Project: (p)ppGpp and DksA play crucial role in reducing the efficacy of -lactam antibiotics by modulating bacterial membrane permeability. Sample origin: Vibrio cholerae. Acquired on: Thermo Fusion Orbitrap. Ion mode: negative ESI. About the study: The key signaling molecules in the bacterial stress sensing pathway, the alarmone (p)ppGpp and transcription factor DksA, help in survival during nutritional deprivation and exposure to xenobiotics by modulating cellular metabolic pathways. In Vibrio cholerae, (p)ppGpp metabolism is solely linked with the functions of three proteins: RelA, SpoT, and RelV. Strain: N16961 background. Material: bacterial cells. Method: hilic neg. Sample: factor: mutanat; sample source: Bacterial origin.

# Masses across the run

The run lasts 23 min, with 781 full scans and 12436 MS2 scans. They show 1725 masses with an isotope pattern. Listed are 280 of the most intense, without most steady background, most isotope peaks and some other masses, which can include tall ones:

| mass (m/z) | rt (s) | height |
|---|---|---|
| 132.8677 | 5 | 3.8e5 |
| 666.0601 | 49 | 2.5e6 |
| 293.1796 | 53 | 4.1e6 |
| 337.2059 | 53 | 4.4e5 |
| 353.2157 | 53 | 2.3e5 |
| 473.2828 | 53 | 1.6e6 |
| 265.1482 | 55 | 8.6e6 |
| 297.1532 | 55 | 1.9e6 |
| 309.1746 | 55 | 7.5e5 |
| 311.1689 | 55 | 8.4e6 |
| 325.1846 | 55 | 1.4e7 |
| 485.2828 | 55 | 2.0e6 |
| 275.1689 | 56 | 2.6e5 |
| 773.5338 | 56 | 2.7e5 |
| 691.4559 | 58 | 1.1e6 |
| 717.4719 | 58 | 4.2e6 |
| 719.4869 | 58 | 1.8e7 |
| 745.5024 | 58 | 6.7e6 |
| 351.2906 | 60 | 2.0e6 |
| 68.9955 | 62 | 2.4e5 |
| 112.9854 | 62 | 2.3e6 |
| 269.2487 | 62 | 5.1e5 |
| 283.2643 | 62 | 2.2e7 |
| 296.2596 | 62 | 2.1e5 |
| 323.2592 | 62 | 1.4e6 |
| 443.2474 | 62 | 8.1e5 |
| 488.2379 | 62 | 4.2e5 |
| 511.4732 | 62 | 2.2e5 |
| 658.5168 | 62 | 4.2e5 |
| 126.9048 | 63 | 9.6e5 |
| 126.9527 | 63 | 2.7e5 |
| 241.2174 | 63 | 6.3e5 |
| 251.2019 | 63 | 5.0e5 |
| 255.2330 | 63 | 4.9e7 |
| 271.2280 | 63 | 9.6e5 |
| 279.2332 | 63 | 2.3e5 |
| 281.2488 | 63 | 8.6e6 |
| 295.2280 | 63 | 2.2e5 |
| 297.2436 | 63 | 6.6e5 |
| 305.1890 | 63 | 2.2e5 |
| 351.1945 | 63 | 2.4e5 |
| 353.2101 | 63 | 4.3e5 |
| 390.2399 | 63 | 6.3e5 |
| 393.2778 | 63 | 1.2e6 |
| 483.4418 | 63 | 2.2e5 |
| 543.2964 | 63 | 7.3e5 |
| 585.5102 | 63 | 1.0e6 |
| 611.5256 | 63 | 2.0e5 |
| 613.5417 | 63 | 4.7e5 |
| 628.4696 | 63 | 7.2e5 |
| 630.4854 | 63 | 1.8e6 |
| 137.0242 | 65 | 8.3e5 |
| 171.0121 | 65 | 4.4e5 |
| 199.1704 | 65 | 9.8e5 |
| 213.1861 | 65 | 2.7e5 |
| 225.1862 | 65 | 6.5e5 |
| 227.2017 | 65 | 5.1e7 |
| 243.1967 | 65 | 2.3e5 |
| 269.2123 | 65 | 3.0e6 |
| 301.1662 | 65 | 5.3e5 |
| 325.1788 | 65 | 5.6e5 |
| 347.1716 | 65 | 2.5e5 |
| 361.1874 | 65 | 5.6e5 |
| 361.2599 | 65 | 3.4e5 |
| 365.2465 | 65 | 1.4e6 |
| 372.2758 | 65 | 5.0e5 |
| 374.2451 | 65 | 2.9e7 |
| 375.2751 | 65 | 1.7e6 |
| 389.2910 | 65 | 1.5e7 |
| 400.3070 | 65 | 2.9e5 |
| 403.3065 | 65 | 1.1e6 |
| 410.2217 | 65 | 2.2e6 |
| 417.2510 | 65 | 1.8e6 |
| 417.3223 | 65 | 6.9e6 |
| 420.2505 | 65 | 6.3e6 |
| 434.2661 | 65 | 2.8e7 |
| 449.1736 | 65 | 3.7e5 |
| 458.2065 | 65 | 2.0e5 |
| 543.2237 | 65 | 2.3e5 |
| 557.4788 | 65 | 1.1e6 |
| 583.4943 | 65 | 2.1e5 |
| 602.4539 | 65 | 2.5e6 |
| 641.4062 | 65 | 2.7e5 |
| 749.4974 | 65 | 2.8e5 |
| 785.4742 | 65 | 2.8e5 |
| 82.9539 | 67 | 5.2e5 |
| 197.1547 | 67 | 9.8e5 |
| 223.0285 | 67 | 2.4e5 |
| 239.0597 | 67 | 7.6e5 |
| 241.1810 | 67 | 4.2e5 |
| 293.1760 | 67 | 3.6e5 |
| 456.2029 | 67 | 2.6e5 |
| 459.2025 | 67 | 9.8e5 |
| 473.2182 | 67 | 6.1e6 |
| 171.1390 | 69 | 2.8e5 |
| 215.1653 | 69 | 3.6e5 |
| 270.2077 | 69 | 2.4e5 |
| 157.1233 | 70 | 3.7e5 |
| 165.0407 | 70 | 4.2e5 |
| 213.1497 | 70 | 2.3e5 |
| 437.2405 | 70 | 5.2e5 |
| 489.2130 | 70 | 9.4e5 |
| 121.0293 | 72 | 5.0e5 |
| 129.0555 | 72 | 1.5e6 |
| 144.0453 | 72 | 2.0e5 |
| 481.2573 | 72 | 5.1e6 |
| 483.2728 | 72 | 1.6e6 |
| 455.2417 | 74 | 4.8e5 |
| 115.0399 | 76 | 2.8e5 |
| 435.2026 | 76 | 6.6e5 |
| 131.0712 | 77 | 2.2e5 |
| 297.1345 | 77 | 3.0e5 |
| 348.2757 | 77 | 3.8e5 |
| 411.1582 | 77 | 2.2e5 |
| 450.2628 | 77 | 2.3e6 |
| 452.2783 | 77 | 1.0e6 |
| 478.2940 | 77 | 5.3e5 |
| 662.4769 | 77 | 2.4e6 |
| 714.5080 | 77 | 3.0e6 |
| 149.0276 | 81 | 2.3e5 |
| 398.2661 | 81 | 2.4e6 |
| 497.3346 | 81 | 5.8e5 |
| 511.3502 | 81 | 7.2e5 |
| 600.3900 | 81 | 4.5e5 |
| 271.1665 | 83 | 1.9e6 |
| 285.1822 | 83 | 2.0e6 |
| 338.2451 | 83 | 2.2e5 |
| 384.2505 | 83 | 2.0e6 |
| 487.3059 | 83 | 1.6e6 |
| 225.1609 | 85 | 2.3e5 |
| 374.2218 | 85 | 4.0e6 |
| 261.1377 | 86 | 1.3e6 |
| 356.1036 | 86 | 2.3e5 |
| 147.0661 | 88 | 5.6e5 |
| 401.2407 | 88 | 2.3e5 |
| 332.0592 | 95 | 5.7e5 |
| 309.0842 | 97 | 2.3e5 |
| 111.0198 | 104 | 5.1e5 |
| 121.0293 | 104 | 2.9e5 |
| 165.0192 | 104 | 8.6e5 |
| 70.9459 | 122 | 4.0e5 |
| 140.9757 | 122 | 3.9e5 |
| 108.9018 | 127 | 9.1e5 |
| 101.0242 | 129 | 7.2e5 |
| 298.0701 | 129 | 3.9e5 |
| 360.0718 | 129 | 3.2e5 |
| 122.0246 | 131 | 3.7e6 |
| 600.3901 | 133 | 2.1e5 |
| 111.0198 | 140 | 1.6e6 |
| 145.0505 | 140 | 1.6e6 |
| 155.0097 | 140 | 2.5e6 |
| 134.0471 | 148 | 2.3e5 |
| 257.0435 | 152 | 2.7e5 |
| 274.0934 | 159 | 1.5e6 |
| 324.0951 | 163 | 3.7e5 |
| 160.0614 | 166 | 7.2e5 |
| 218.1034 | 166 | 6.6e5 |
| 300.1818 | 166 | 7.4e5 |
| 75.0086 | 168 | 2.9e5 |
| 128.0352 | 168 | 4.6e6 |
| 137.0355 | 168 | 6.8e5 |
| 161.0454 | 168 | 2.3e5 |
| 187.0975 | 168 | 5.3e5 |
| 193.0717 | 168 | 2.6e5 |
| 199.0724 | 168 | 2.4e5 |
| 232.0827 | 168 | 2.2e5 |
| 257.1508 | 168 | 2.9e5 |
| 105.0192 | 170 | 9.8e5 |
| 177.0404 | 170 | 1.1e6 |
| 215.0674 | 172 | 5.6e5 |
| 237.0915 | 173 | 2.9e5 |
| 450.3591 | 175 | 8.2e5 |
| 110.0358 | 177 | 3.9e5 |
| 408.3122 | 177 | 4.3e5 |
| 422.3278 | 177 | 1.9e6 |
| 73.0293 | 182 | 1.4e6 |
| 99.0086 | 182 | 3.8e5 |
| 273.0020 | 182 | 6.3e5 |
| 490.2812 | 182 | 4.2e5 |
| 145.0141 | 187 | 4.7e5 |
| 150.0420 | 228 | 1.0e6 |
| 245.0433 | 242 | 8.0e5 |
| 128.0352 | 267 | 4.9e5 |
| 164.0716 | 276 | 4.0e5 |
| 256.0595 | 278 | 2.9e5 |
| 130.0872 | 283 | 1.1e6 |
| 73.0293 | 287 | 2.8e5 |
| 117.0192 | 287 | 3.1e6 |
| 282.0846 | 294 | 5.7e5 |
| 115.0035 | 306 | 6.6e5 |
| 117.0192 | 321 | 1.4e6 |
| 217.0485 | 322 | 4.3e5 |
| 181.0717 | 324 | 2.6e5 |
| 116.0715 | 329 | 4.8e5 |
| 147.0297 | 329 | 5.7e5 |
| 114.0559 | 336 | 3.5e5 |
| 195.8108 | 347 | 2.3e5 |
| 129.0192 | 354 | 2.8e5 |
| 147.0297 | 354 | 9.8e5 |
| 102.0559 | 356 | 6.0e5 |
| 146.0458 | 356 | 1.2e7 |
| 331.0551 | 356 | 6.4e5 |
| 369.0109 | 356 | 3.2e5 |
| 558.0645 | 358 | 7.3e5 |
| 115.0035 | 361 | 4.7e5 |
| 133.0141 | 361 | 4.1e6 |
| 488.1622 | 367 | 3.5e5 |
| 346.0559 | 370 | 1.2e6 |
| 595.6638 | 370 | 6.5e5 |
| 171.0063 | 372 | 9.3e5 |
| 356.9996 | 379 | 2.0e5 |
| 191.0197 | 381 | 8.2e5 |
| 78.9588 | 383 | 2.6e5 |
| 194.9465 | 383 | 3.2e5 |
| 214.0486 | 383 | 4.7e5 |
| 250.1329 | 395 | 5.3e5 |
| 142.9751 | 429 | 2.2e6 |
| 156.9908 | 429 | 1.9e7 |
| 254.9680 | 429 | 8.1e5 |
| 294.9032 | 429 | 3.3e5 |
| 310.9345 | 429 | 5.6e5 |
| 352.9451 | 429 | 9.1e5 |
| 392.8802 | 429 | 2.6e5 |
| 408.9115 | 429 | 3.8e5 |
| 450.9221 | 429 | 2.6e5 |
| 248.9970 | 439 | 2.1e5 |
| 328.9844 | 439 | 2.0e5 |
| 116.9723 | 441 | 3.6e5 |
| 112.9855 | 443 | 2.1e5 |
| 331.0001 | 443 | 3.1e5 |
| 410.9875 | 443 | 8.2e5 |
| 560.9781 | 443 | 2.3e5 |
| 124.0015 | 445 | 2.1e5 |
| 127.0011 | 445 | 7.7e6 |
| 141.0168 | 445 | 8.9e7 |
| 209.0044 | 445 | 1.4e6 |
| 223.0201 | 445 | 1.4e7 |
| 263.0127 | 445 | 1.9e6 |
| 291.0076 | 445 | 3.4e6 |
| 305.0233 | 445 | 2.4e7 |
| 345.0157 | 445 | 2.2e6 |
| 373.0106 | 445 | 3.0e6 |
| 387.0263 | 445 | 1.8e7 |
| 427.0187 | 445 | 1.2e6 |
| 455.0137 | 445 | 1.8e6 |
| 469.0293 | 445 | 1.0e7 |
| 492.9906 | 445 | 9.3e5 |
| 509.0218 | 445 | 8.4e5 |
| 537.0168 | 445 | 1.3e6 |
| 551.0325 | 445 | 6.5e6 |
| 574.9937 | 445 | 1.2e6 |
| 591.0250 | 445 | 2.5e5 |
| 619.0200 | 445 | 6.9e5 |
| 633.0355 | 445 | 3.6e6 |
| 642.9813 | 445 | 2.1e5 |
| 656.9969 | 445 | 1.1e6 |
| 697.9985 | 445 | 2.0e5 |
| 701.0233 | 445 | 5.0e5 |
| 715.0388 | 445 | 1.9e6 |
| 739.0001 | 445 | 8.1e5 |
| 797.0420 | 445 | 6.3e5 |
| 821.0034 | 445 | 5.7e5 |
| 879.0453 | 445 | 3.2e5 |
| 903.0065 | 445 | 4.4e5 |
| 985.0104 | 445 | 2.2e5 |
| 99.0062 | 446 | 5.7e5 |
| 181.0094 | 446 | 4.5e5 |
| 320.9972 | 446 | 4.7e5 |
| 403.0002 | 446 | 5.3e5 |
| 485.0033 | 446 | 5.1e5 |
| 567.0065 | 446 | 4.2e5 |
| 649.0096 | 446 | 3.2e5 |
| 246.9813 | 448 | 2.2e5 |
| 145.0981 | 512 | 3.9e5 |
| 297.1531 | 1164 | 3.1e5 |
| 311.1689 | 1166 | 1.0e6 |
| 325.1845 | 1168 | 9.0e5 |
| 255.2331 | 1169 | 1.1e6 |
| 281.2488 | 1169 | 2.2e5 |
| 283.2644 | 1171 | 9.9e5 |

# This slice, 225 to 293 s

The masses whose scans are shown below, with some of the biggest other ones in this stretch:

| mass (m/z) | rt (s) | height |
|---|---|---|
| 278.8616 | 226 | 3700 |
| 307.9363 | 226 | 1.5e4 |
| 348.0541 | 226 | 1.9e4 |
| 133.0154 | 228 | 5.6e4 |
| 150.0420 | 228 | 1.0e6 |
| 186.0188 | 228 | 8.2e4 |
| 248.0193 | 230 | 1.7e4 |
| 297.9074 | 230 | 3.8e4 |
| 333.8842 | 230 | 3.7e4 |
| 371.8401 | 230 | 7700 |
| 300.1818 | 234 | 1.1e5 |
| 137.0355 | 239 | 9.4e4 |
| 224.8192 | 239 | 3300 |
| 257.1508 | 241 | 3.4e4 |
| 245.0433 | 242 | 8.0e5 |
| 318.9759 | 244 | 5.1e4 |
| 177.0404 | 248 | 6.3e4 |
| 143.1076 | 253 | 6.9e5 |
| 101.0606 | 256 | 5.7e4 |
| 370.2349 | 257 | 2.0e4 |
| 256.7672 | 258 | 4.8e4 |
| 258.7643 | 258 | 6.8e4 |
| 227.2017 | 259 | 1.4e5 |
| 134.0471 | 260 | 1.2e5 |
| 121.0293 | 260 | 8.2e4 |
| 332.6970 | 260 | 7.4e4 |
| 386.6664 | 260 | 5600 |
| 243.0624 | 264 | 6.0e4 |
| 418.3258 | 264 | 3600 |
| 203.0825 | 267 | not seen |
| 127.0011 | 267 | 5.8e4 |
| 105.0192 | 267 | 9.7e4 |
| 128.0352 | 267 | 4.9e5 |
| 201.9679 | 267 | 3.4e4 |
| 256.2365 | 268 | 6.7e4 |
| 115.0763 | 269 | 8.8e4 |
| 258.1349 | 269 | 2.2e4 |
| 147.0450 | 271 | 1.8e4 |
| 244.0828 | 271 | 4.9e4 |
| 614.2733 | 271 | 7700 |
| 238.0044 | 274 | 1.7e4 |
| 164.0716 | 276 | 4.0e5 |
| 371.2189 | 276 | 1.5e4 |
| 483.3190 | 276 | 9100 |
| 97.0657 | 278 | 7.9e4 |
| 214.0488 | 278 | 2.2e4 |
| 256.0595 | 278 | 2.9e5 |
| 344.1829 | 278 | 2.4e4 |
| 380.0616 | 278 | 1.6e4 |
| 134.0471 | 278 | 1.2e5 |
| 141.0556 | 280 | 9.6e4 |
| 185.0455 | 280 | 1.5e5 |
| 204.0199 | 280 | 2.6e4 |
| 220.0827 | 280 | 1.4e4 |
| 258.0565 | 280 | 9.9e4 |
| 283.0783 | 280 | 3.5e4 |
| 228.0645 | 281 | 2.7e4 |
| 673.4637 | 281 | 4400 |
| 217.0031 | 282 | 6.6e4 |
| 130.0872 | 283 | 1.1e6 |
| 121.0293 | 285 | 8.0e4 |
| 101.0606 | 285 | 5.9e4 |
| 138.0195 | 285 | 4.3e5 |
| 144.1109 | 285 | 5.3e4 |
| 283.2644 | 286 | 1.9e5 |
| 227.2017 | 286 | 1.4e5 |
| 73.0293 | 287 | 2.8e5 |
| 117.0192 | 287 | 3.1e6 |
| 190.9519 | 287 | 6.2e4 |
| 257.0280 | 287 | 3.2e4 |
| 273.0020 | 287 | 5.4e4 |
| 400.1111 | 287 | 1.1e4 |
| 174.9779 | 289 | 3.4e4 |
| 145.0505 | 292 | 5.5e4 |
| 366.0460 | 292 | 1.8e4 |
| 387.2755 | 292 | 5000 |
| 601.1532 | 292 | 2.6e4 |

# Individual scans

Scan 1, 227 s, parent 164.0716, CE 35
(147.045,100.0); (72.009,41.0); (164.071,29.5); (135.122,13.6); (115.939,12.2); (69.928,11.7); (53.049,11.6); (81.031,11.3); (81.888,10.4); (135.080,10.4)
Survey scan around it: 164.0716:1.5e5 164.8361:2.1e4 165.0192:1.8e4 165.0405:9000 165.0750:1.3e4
Likely formula C9H11NO2 ([M-H]-, ion C9H10NO2-).
Possible structures for C9H11NO2 [M-H]- (probability): Phenylalanine, NC(Cc1ccccc1)C(=O)O: 47% | not listed: 53%
Peaks: 72.009 C2H2NO2- (loss of C7H8) | 147.045 C9H7O2- (loss of NH3) | 164.071 precursor

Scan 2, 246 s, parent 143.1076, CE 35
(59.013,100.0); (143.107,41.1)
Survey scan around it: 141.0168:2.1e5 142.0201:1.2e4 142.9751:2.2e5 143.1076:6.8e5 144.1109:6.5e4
Likely formula C8H16O2 ([M-H]-, ion C8H15O2-).
Possible structures for C8H16O2 [M-H]- (probability): Hexyl acetate, CCCCCCOC(C)=O: 25% | not listed: 75%
Peaks: 59.013 C2H3O2- (loss of C6H12) | 143.107 precursor

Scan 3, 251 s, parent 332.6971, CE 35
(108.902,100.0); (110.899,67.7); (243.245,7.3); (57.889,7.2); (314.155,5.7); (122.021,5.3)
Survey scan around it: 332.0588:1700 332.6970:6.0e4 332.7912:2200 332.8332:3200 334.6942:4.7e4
Reads as inorganic or metal-containing ion.

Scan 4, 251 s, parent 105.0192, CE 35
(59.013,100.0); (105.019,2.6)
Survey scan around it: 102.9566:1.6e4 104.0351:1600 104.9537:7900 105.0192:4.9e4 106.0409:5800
Composition C3H5O4-; not identified further. A better scan would help confirm this.
Peaks: 59.013 C2H3O2- (loss of CH2O2) | 105.019 precursor

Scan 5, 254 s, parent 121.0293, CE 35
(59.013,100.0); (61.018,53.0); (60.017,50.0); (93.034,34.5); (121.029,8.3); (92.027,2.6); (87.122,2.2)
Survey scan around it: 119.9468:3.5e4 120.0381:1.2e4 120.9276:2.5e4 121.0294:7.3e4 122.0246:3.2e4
Likely formula C7H6O2 ([M-H]-, ion C7H5O2-).

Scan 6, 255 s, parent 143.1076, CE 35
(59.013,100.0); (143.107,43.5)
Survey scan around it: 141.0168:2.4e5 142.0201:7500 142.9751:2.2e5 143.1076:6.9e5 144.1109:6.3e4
Likely formula C8H16O2 ([M-H]-, ion C8H15O2-). A better scan would help confirm this.
Possible structures for C8H16O2 [M-H]- (probability): Hexyl acetate, CCCCCCOC(C)=O: 22% | not listed: 78%
Peaks: 59.013 C2H3O2- (loss of C6H12) | 143.107 precursor

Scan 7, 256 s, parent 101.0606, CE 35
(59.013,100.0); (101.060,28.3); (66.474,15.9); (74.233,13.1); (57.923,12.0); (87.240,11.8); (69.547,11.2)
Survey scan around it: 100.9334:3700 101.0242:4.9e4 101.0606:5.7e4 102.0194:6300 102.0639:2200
Likely formula C5H10O2 ([M-H]-, ion C5H9O2-). A better scan would help confirm this.
Peaks: 59.013 C2H3O2- (loss of C3H6) | 101.060 precursor

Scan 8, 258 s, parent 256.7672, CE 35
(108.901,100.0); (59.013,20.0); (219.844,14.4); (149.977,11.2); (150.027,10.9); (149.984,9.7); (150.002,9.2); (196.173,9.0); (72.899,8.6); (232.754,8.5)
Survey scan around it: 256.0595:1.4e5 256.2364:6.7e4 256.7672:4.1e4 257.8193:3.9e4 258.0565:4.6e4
Reads as inorganic or metal-containing ion. The spectrum may be mixed.

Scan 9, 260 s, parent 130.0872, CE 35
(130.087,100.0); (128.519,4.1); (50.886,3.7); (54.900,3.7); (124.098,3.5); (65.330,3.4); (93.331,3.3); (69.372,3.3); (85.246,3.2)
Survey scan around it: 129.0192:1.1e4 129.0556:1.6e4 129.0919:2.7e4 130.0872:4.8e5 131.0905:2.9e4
Composition C6H12NO2-; not identified further. A better scan would help confirm this.

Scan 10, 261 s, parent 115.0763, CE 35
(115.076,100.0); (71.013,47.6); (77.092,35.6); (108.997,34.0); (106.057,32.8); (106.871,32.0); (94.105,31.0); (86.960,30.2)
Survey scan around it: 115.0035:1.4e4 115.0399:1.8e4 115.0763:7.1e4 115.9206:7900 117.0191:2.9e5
Best ion formula, uncertain: C6H11O2-. Much of the strong signal is not assigned to this ion.

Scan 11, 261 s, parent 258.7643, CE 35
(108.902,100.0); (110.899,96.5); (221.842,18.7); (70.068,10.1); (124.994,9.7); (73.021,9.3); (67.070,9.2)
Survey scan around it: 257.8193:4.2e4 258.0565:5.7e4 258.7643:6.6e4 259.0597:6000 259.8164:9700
Reads as inorganic or metal-containing ion. The spectrum may be mixed.

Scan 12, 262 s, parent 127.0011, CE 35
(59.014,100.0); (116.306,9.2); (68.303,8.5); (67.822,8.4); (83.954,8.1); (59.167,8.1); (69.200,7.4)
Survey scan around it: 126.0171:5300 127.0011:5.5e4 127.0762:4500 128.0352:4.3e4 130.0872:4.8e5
Likely formula C3H6O4 ([M+Na-2H]-, ion C3H4NaO4-). This ion alone may not settle the call.
Peaks: 59.014 C2H3O2- (loss of CHNaO2)

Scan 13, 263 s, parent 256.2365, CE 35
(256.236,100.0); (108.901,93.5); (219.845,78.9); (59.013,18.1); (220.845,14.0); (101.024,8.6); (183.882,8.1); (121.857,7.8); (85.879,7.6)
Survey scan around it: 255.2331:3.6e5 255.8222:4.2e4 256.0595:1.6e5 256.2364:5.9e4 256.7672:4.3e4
Best ion formula, uncertain: C16H31O2-. What was isolated is the M+1 isotope of that ion. The spectrum may be mixed.

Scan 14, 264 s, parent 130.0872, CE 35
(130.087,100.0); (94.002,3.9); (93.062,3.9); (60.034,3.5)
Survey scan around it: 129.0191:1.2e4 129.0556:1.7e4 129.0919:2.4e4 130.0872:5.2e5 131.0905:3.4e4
Best ion formula, uncertain: C6H12NO2-.

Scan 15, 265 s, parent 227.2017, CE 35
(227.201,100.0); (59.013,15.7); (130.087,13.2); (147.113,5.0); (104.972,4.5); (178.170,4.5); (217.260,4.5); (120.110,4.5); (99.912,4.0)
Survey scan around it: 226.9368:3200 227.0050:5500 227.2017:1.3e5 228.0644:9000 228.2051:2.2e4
Likely formula C14H28O2 ([M-H]-, ion C14H27O2-).

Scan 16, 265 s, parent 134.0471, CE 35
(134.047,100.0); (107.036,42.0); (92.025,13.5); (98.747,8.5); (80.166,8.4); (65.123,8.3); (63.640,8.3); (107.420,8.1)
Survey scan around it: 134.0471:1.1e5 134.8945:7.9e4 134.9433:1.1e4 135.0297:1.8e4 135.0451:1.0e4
[M-H]- of C5H5N5; probably Adenine, Nc1nc[nH]c2ncnc1-2 or a near isomer.
Possible structures for C5H5N5 [M-H]- (probability): Adenine, Nc1nc[nH]c2ncnc1-2: 40% | 3H-imidazo[4,5-b]pyrazin-5-amine, Nc1cnc2nc[nH]c2n1: 4% | 2-Aminopurine, Nc1ncc2[nH]cnc2n1: 4% | not listed: 52%
Peaks: 92.025 C4H2N3- (loss of CH2N2) | 107.036 C4H3N4- (loss of HCN) | 134.047 precursor

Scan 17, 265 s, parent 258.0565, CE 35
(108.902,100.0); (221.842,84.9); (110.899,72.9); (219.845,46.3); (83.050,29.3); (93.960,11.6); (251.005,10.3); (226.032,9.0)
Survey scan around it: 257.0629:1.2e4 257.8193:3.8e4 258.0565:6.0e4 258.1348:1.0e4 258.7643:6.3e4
Reads as inorganic or metal-containing ion. The spectrum may be mixed.

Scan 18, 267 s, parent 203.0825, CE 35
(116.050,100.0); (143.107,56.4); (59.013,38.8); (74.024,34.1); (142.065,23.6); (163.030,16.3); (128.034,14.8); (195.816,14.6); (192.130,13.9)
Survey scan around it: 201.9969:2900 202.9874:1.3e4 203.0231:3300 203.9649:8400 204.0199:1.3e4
Tentatively Tryptophan, NC(Cc1c[nH]c2ccccc12)C(=O)O (C11H12N2O2, [M-H]-).
Possible structures for C11H12N2O2 [M-H]- (probability): Tryptophan, NC(Cc1c[nH]c2ccccc12)C(=O)O: 54% | not listed: 46%
Peaks: 59.013 C2H3O2- | 74.024 C2H4NO2- | 116.050 C8H6N- (loss of C3H5NO2) | 142.065 C10H8N- (loss of CH3NO2)

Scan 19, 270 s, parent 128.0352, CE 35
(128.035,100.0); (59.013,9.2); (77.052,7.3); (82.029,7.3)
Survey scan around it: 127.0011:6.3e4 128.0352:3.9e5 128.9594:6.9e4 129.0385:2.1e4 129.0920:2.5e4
Composition C5H6NO3-; not identified further.
Peaks: 59.013 C2H3O2- (loss of C3H3NO) | 82.029 C4H4NO- (loss of CH2O2) | 128.035 precursor

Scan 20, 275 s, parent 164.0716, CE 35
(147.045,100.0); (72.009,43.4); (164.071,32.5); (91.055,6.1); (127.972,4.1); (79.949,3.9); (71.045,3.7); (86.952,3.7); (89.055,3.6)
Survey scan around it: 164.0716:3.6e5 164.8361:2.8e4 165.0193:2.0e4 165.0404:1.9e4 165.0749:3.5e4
C9H11NO2, seen as [M-H]-; assigned to Phenylalanine, NC(Cc1ccccc1)C(=O)O. Likely class: Carboxylic acids and derivatives.
Possible structures for C9H11NO2 [M-H]- (probability): Phenylalanine, NC(Cc1ccccc1)C(=O)O: 96% | not listed: 4%
Peaks: 72.009 C2H2NO2- (loss of C7H8) | 91.055 C7H7- (loss of C2H3NO2) | 147.045 C9H7O2- (loss of NH3) | 164.071 precursor

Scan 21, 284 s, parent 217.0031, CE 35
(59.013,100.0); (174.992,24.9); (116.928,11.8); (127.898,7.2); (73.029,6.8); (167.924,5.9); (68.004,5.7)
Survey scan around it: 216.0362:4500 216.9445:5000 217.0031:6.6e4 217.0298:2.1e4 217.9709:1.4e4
Precursor loses C2H2O to 174.992. Candidate ion formulas, none certain: C4H11O6P2- 0.14. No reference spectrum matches.

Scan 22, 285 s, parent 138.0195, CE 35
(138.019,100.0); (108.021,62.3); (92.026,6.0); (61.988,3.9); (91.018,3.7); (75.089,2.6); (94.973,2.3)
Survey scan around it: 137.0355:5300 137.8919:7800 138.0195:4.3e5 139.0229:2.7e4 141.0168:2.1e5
Likely formula C6H5NO3 ([M-H]-, ion C6H4NO3-).

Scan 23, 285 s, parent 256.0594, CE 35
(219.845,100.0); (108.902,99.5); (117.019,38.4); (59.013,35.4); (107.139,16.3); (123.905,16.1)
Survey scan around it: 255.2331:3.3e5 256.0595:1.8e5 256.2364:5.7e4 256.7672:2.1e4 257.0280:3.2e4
Reads as inorganic or metal-containing ion.

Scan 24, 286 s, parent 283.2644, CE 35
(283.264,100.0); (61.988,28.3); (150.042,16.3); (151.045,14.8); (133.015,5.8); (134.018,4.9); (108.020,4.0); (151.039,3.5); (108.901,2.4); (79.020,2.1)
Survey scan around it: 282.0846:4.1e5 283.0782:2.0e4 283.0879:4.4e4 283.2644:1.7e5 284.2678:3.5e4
Best ion formula, uncertain: C18H35O2-.

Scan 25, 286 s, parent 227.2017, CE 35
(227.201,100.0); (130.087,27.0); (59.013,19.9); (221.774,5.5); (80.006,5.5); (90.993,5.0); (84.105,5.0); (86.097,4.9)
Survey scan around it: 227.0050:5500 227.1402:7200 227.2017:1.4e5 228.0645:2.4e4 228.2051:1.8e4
Composition C14H27O2-; not identified further.

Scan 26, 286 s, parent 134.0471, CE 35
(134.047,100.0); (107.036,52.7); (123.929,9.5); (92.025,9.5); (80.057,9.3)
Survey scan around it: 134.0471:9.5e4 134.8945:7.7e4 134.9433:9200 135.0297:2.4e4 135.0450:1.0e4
Tentatively Adenine, Nc1nc[nH]c2ncnc1-2 (C5H5N5, [M-H]-).
Possible structures for C5H5N5 [M-H]- (probability): Adenine, Nc1nc[nH]c2ncnc1-2: 69% | 1,6-dihydroimidazo[4,5-e][1,2,4]triazepine, C1=NNC=Nc2nc[nH]c21: 10% | 2-Aminopurine, Nc1ncc2[nH]cnc2n1: 5% | 3H-imidazo[4,5-b]pyrazin-5-amine, Nc1cnc2nc[nH]c2n1: 4% | not listed: 12%
Peaks: 92.025 C4H2N3- (loss of CH2N2) | 107.036 C4H3N4- (loss of HCN) | 134.047 precursor

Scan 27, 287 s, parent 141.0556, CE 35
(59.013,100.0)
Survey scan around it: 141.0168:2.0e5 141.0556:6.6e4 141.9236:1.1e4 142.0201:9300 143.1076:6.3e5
Likely formula C7H10O3 ([M-H]-, ion C7H9O3-). The spectrum may be mixed.
Possible structures for C7H10O3 [M-H]- (probability): 2-(3-oxocyclopentyl)acetic acid, O=C(O)CC1CCC(=O)C1: 23% | not listed: 77%
Peaks: 59.013 C2H3O2- (loss of C5H6O)

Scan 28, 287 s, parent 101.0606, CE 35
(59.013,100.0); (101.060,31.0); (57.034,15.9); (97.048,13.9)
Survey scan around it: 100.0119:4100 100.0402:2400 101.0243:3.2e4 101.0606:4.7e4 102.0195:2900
Likely formula C5H10O2 ([M-H]-, ion C5H9O2-).
Peaks: 57.034 C3H5O- (loss of C2H4O) | 59.013 C2H3O2- (loss of C3H6) | 101.060 precursor

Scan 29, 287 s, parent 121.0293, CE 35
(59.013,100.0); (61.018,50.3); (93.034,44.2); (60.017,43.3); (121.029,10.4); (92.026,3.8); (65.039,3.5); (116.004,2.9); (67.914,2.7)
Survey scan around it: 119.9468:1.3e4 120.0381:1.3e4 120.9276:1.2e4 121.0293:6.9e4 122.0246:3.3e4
Likely formula C7H6O2 ([M-H]-, ion C7H5O2-).

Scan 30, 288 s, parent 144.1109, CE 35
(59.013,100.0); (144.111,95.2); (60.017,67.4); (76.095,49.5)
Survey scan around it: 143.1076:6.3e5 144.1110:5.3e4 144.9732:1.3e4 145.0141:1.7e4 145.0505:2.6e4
Composition C8H15O2-; not identified further. What was isolated is the M+1 isotope of that ion.

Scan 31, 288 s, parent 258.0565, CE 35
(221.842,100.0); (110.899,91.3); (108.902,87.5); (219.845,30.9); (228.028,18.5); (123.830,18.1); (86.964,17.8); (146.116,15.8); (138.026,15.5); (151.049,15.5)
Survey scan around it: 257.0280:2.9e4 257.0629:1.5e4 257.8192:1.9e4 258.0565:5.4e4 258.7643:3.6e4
Reads as inorganic or metal-containing ion. The spectrum may be mixed.

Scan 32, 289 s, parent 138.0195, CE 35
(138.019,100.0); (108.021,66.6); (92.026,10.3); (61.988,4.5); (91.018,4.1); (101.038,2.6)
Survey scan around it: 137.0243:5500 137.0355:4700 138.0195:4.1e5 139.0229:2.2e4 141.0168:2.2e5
Likely formula C6H5NO3 ([M-H]-, ion C6H4NO3-).

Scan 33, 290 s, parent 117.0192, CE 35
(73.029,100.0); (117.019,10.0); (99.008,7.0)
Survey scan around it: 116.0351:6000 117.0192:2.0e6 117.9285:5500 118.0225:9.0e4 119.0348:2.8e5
[M-H]- of C4H6O4, probably Succinic acid, O=C(O)CCC(=O)O.
Possible structures for C4H6O4 [M-H]- (probability): Succinic acid, O=C(O)CCC(=O)O: 72% | not listed: 28%
Peaks: 73.029 C3H5O2- (loss of CO2) | 99.008 C4H3O3- (loss of H2O) | 117.019 precursor

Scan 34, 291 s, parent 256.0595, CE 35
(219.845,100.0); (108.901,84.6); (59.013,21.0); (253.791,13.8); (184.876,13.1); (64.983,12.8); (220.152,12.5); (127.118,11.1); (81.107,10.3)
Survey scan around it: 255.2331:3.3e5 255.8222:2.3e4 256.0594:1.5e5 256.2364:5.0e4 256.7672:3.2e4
Reads as inorganic or metal-containing ion.

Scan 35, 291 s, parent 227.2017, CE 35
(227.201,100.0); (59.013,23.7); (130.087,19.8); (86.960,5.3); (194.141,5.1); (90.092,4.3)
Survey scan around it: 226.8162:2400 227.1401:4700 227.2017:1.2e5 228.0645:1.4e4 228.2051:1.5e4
Composition C14H27O2-; not identified further.

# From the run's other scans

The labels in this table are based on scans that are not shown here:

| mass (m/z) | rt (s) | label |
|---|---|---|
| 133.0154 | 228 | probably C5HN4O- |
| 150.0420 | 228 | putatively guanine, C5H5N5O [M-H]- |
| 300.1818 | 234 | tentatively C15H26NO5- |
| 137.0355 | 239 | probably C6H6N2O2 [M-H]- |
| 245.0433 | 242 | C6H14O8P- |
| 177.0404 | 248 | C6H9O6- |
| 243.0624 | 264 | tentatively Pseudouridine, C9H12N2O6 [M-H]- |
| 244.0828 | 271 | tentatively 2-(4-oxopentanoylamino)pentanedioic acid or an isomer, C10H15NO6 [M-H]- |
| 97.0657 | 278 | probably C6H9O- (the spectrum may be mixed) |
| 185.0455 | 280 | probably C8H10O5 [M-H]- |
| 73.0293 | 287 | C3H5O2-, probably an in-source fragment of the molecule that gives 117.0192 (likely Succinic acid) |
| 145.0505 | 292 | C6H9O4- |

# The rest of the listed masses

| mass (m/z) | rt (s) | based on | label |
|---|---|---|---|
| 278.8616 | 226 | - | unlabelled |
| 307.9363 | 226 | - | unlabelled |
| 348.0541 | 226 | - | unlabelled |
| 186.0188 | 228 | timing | probably [M+Cl]- of the molecule that gives 150.0420 (putatively guanine) |
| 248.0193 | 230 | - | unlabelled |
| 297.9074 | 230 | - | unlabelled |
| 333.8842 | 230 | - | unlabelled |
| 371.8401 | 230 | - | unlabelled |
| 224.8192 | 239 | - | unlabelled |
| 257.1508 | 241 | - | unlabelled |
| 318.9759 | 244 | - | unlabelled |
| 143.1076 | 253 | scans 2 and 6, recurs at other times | probably C8H16O2 [M-H]- (perhaps background, or a peak's tail) |
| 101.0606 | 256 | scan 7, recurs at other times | probably C5H10O2 [M-H]- (perhaps background, or a peak's tail) |
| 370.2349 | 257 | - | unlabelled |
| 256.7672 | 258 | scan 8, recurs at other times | probably an inorganic or metal-containing ion (perhaps background, or a peak's tail) |
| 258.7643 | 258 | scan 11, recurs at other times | probably an inorganic or metal-containing ion (perhaps background, or a peak's tail) |
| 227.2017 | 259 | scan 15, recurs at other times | probably C14H28O2 [M-H]- (perhaps background, or a peak's tail) |
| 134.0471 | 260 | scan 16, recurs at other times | likely Adenine or an isomer, C5H5N5 [M-H]- (perhaps background, or a peak's tail) |
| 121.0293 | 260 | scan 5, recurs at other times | probably C7H6O2 [M-H]- (perhaps background, or a peak's tail) |
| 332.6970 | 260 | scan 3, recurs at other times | probably an inorganic or metal-containing ion (perhaps background, or a peak's tail) |
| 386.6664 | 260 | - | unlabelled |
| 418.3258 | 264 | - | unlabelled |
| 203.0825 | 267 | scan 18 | tentatively Tryptophan, C11H12N2O2 [M-H]- (not in the survey scan, so doubtful) |
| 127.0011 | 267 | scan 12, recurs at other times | probably C3H6O4 [M+Na-2H]- (perhaps background, or a peak's tail) |
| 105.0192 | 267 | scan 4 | probably C3H5O4- |
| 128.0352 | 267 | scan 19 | C5H6NO3- |
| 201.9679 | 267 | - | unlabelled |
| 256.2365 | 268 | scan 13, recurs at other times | perhaps an isotope peak of C16H31O2- (perhaps background, or a peak's tail) |
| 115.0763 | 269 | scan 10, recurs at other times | tentatively C6H11O2- (the spectrum may be mixed) (perhaps background, or a peak's tail) |
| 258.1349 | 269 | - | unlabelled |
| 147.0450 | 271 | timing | probably an in-source fragment of the molecule that gives 164.0716 (Phenylalanine) |
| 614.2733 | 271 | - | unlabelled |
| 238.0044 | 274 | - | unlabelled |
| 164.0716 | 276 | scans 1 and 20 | Phenylalanine, C9H11NO2 [M-H]- |
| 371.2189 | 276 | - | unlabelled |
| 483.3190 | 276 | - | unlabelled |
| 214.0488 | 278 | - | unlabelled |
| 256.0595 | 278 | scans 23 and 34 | probably an inorganic or metal-containing ion |
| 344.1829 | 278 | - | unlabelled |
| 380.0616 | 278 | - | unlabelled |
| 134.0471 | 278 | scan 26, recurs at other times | tentatively Adenine, C5H5N5 [M-H]- (perhaps background, or a peak's tail) |
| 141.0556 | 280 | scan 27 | probably C7H10O3 [M-H]- (the spectrum may be mixed) |
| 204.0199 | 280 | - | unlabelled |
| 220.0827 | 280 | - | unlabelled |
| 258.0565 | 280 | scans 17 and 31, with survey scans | probably an isotope peak of 256.0595 |
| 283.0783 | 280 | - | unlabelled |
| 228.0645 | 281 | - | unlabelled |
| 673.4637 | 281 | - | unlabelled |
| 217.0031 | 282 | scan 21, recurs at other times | unlabelled (perhaps background, or a peak's tail) |
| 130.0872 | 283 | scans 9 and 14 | probably C6H12NO2- |
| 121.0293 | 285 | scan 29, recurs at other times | probably C7H6O2 [M-H]- (perhaps background, or a peak's tail) |
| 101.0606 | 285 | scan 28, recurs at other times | probably C5H10O2 [M-H]- (perhaps background, or a peak's tail) |
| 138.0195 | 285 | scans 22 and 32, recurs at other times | probably C6H5NO3 [M-H]- (perhaps background, or a peak's tail) |
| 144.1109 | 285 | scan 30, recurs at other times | perhaps an isotope peak of C8H15O2- (perhaps background, or a peak's tail) |
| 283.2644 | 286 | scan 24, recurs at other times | tentatively C18H35O2- (perhaps background, or a peak's tail) |
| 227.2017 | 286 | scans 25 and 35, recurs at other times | probably C14H27O2- (perhaps background, or a peak's tail) |
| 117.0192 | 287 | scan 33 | likely Succinic acid, C4H6O4 [M-H]- |
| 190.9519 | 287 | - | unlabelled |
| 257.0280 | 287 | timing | probably [2M+Na-2H]- of the molecule that gives 117.0192 (likely Succinic acid) |
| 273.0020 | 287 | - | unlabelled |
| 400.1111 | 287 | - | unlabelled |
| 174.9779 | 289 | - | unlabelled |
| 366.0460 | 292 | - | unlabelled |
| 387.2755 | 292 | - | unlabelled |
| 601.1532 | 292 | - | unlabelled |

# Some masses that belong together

- At 228 s, 2 masses probably come from one molecule, putatively guanine (C5H5N5O): 150.0420 [M-H]- and 186.0188 [M+Cl]-.
- At 276 s, 2 masses probably come from one molecule, Phenylalanine (C9H11NO2): 164.0716 [M-H]- and 147.0450 fragment.
- At 287 s, 3 masses probably come from one molecule, likely Succinic acid (C4H6O4): 117.0192 [M-H]-, 257.0280 [2M+Na-2H]- and 73.0293 fragment.